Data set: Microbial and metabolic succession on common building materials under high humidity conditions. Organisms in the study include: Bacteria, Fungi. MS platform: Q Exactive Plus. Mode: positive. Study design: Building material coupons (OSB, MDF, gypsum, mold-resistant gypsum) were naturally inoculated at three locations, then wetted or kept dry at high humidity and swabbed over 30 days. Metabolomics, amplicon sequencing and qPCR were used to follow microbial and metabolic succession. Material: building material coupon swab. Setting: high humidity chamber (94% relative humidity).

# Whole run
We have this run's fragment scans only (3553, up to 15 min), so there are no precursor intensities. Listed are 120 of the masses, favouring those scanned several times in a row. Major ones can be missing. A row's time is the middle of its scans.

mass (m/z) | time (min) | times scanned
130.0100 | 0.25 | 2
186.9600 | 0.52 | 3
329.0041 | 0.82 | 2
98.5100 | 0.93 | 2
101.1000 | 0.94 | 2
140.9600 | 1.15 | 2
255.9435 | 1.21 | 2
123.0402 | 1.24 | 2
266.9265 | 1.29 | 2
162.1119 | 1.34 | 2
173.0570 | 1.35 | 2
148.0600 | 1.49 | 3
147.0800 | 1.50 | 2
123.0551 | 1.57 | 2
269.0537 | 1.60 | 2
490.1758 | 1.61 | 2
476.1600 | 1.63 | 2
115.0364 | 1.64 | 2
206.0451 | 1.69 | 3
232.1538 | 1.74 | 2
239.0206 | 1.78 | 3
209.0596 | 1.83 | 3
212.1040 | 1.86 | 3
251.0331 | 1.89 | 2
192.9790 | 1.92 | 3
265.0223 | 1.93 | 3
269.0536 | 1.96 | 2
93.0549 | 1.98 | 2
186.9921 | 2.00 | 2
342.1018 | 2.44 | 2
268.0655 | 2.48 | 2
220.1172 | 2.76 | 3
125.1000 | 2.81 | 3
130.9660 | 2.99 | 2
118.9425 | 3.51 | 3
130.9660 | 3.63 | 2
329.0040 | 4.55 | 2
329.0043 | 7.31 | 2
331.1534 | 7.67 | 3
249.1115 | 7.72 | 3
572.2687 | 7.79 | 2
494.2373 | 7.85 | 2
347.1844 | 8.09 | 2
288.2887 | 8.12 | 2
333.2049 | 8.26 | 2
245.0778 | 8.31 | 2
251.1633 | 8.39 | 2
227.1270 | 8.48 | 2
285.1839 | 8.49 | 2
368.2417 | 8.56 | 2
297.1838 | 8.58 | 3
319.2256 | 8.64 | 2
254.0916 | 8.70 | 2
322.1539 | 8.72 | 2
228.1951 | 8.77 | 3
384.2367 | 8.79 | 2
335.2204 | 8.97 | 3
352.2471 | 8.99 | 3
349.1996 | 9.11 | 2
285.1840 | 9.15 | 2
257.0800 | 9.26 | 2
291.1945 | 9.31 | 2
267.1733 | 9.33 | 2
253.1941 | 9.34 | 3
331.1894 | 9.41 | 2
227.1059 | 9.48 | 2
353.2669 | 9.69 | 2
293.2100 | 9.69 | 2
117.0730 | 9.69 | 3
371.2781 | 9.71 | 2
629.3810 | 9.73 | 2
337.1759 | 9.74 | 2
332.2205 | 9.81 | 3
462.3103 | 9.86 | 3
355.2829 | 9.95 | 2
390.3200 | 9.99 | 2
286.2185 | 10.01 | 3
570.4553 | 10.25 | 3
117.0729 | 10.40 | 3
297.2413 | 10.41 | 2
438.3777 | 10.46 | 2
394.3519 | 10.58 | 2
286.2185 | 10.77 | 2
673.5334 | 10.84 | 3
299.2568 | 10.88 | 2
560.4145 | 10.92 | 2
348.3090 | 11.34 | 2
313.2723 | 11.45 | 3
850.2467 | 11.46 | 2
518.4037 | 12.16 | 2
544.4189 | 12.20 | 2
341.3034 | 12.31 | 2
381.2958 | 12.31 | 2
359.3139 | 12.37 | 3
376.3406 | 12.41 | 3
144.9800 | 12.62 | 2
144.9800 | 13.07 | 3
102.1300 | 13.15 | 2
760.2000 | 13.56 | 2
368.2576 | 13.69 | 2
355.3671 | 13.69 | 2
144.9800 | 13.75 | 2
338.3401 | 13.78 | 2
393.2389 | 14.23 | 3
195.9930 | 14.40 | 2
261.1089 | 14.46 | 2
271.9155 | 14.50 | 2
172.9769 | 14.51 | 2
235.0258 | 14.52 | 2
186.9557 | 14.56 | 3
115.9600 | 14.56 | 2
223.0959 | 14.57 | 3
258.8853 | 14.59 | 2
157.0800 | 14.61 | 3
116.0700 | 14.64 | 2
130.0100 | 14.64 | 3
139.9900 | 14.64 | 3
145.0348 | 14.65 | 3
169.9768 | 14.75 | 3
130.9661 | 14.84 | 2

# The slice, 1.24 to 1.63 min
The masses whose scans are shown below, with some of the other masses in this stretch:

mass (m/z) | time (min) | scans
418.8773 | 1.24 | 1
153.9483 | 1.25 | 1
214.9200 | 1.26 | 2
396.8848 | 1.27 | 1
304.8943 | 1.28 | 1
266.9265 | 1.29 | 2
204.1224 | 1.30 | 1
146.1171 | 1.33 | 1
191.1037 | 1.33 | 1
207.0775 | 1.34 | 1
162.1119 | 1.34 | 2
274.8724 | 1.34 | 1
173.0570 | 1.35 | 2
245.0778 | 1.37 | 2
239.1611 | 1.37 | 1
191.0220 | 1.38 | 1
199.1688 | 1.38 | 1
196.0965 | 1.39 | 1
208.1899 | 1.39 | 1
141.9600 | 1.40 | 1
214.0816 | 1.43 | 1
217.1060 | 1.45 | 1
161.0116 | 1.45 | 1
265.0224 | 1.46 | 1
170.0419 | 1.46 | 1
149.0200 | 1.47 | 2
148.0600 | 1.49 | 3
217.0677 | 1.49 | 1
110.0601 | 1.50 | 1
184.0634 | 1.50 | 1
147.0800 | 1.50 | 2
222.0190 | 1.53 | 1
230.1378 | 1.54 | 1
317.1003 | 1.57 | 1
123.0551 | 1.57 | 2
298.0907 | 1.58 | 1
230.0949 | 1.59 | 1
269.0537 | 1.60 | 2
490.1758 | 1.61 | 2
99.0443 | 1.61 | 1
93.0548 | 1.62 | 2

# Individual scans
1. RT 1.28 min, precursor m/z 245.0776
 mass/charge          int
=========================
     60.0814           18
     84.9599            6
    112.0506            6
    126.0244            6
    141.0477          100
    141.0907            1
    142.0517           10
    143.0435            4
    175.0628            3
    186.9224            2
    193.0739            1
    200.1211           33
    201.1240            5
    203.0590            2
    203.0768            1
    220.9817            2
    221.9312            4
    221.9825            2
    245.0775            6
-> Ion formula C12H14NaO4+; adduct and structure open. Another ion of the same compound would help confirm this. Some main peaks are unassigned, so the spectrum may be mixed.

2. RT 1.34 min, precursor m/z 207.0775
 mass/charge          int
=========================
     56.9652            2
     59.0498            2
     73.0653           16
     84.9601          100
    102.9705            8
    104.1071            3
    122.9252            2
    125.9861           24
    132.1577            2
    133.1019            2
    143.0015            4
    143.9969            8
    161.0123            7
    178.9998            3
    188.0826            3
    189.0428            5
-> Best ion formula, uncertain: C10H16KO2+. Another ion of the same compound would help confirm this. Some main peaks are unassigned, so the spectrum may be mixed.

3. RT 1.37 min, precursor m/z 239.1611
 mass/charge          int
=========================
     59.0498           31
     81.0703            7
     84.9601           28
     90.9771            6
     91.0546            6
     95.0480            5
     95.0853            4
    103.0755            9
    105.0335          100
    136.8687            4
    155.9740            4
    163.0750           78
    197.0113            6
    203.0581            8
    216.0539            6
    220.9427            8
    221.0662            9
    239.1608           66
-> Best ion formula, uncertain: C12H24NaO3+. This spectrum alone may not be enough to confirm it.

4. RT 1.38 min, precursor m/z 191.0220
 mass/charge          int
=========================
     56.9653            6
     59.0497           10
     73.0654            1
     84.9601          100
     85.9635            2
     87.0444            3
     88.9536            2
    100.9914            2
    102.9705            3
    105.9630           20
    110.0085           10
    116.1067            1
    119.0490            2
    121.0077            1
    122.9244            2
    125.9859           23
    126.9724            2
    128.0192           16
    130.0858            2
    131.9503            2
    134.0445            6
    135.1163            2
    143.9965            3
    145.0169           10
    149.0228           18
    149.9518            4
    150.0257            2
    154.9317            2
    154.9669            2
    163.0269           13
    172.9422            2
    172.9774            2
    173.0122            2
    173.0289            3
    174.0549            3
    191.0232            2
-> Likely calcium adduct ion: CaC5H11O5+. (p = 0.63)

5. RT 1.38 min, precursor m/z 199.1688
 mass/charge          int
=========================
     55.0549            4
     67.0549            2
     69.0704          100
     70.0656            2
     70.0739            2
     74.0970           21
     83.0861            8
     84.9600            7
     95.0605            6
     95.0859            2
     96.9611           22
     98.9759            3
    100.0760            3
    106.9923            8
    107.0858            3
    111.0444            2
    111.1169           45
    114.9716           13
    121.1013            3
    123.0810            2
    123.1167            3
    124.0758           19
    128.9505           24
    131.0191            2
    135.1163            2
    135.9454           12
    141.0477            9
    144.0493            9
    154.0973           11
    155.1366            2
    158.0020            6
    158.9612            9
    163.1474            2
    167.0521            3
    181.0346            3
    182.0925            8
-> C12H23O2+; most likely C12H22O2 as [M+H]+. No structure assigned. This scan alone may not settle the call. (p = 0.82).
Peak assignments:
- 69.0704 = C5H9+
- 83.0861 = C6H11+
- 111.1169 = C8H15+ (loss of C4H8O2)

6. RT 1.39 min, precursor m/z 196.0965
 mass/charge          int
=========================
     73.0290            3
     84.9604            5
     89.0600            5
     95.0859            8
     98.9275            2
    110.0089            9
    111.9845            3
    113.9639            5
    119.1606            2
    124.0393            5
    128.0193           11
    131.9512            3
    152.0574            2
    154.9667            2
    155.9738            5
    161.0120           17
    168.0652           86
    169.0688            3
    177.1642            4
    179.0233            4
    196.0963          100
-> C10H14NO3+; most likely C10H14NO3 as [M]+. No structure assigned. (p = 0.88).
Peak assignments:
- 89.0600 = C4H9O2+
- 95.0859 = C7H11+
- 124.0393 = C6H6NO2+ (loss of C4H8O)
- 168.0652 = C8H10NO3+ (loss of C2H4)
- 196.0963 = precursor
Structure candidates for C10H14NO3 [M]+, most likely first:
- CCOC(=O)c1ccc[n+](CCO)c1 (in silico) 0.13
- CCOC(=O)c1cc[n+](CCO)cc1 (in silico) 0.07
- other 0.80

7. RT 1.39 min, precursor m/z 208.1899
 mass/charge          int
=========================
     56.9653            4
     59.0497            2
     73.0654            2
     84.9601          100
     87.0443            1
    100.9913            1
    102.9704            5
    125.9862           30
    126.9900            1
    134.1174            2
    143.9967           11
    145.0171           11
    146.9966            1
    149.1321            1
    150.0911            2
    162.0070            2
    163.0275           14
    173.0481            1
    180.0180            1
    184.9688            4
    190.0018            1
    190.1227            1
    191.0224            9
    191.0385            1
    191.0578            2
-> Best ion formula, uncertain: C10H26NO3+. This scan alone may not settle the call. Some main peaks are unassigned, so the spectrum may be mixed.

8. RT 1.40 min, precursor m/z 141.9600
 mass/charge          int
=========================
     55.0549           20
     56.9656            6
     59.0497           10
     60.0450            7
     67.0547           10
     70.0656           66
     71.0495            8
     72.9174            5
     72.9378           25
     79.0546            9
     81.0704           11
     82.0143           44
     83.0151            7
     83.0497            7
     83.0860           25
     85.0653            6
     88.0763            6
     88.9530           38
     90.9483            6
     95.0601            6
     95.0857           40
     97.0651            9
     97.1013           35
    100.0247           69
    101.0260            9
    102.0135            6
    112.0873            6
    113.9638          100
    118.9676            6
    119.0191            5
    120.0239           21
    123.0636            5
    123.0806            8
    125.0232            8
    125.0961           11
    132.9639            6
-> No formula scored well. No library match.

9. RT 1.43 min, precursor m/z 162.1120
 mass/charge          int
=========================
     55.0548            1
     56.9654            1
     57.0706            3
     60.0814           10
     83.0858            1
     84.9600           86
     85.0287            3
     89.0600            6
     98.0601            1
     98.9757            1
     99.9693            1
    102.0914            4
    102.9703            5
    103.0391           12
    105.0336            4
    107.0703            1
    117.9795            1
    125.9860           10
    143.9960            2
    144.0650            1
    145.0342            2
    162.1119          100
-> Ion formula C7H16NO3+; adduct and structure open.

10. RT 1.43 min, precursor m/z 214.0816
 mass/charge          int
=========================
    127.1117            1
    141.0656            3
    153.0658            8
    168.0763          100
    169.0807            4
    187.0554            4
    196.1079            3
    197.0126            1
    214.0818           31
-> C8H12N3O4+; most likely C8H11N3O4 as [M+H]+. No structure assigned. (p = 0.98).
Peak assignments:
- 153.0658 = C7H9N2O2+ (loss of CH3NO2)
- 168.0763 = C7H10N3O2+ (loss of CH2O2)
- 214.0818 = precursor

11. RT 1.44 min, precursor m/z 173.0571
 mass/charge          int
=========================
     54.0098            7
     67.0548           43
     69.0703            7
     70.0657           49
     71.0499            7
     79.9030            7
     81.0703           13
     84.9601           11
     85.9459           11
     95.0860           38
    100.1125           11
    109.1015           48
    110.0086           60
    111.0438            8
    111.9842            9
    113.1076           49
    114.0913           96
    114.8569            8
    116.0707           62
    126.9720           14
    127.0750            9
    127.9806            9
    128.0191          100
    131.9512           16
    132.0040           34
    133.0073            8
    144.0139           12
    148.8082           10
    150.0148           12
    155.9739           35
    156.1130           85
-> Fragments with one fitting formula: 81.0703 C6H9+, 70.0657 C4H8N+, 69.0703 C5H9+, 67.0548 C5H7+. No formula scored well. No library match.

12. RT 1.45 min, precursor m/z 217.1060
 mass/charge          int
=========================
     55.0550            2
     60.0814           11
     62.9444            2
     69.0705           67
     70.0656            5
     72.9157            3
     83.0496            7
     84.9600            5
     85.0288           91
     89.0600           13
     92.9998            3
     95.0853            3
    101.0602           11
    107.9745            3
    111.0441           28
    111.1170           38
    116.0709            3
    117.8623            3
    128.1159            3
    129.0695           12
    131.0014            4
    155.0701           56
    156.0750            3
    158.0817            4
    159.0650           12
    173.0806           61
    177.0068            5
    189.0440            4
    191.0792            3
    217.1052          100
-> Fragments with one fitting formula: 155.0701 C8H11O3+, 129.0695 C10H9+, 111.1170 C8H15+, 111.0441 C6H7O2+, 101.0602 C5H9O2+, 89.0600 C4H9O2+, 85.0288 C4H5O2+, 83.0496 C5H7O+, 70.0656 C4H8N+, 69.0705 C5H9+, 60.0814 C3H10N+. No formula scored well. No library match.

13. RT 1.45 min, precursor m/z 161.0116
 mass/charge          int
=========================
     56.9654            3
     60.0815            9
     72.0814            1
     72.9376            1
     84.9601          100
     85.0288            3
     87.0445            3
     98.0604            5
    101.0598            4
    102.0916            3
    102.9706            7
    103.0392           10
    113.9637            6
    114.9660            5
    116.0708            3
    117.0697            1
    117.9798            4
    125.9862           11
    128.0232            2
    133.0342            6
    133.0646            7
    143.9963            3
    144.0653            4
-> Reads as inorganic or metal-containing ion. This scan alone may not settle the call. (p = 0.78)

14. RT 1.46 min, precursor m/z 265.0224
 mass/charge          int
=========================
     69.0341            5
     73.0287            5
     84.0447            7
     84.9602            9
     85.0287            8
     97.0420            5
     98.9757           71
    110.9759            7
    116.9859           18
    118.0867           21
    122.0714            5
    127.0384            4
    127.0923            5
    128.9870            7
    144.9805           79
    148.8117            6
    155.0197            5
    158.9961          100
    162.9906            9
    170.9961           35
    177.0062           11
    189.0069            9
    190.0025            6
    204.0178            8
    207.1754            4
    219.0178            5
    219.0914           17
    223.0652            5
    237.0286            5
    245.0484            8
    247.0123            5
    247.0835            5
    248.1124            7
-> Likely calcium adduct ion: CaC7H13O8+. (p = 0.68)

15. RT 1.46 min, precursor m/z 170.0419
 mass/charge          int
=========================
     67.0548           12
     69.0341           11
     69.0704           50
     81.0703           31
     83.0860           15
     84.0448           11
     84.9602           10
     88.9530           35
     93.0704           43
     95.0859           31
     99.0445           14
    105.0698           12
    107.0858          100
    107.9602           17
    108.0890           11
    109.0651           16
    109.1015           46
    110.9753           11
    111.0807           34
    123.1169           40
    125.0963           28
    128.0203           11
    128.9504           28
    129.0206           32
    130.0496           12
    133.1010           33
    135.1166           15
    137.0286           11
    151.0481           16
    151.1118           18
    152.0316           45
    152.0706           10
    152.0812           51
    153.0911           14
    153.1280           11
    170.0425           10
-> Ion formula C5H9NNaO4+; adduct and structure open. Another ion of the same compound would help confirm this. Some main peaks are unassigned, so the spectrum may be mixed.

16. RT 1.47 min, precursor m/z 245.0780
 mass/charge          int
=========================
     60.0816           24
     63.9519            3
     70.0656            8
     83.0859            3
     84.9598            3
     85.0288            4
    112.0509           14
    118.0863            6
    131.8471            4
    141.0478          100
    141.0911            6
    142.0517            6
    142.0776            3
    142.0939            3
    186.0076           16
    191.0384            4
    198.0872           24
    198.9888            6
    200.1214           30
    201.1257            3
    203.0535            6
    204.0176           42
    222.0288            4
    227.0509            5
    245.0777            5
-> Best ion formula, uncertain: C12H14NaO4+. Another ion of the same compound would help confirm this. Some main peaks are unassigned, so the spectrum may be mixed.

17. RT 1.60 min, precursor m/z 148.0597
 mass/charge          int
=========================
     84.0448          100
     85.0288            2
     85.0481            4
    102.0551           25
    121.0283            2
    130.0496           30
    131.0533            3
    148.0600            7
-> Level 2: glutamic acid | C5H9NO4 | [M+H]+ | NC(CCC(=O)O)C(=O)O No standard was run, so an isomer is possible.
Peak assignments:
- 84.0448 = C4H6NO+ (loss of CH2O2 + H2O)
- 85.0288 = C4H5O2+ (loss of CH5NO2)
- 102.0551 = C4H8NO2+ (loss of CH2O2)
- 130.0496 = C5H8NO3+ (loss of H2O)
- 148.0600 = precursor

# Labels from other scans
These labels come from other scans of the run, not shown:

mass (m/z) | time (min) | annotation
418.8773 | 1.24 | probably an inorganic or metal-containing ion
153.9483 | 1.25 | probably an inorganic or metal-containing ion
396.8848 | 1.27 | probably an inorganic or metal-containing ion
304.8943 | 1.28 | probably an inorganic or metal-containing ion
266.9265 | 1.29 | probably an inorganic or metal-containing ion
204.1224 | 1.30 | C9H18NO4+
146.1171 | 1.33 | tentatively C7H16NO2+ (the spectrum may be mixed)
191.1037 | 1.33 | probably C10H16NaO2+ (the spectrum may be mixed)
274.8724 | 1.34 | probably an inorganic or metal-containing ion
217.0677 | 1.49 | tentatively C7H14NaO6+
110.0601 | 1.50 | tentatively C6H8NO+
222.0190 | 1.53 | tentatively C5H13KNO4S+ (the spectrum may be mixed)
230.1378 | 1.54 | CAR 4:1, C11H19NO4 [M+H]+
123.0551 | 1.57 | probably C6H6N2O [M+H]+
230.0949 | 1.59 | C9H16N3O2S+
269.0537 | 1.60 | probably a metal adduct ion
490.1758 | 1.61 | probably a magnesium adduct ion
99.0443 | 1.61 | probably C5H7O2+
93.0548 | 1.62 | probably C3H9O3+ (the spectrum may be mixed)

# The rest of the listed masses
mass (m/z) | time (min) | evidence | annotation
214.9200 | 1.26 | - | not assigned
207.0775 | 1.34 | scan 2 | tentatively C10H16KO2+ (the spectrum may be mixed)
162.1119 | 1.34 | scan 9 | probably C7H16NO3+
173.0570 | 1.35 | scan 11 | not assigned
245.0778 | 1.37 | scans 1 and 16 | probably C12H14NaO4+ (the spectrum may be mixed)
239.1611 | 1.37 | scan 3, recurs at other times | tentatively C12H24NaO3+ (perhaps background, or a peak's tail)
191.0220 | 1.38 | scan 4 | probably a calcium adduct ion
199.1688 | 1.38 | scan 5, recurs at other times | probably C12H22O2 [M+H]+ (perhaps background, or a peak's tail)
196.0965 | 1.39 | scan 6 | probably C10H14NO3 [M]+
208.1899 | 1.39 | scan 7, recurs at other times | tentatively C10H26NO3+ (the spectrum may be mixed) (perhaps background, or a peak's tail)
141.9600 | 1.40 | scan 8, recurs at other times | not assigned (perhaps background, or a peak's tail)
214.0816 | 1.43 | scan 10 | probably C8H11N3O4 [M+H]+
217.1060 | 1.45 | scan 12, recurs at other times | not assigned (perhaps background, or a peak's tail)
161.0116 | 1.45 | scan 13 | probably an inorganic or metal-containing ion
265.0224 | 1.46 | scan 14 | probably a calcium adduct ion
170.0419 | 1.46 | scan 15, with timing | probably [M+Na]+ of the molecule that gives 148.0600 (putatively glutamic acid)
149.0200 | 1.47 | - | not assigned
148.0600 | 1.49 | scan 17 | putatively glutamic acid, C5H9NO4 [M+H]+
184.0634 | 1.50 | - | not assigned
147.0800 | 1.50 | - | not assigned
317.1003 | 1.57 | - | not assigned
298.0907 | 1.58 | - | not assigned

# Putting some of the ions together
- At 1.49 min, 2 masses probably come from one molecule, putatively glutamic acid (C5H9NO4): 148.0600 [M+H]+ and 170.0419 [M+Na]+.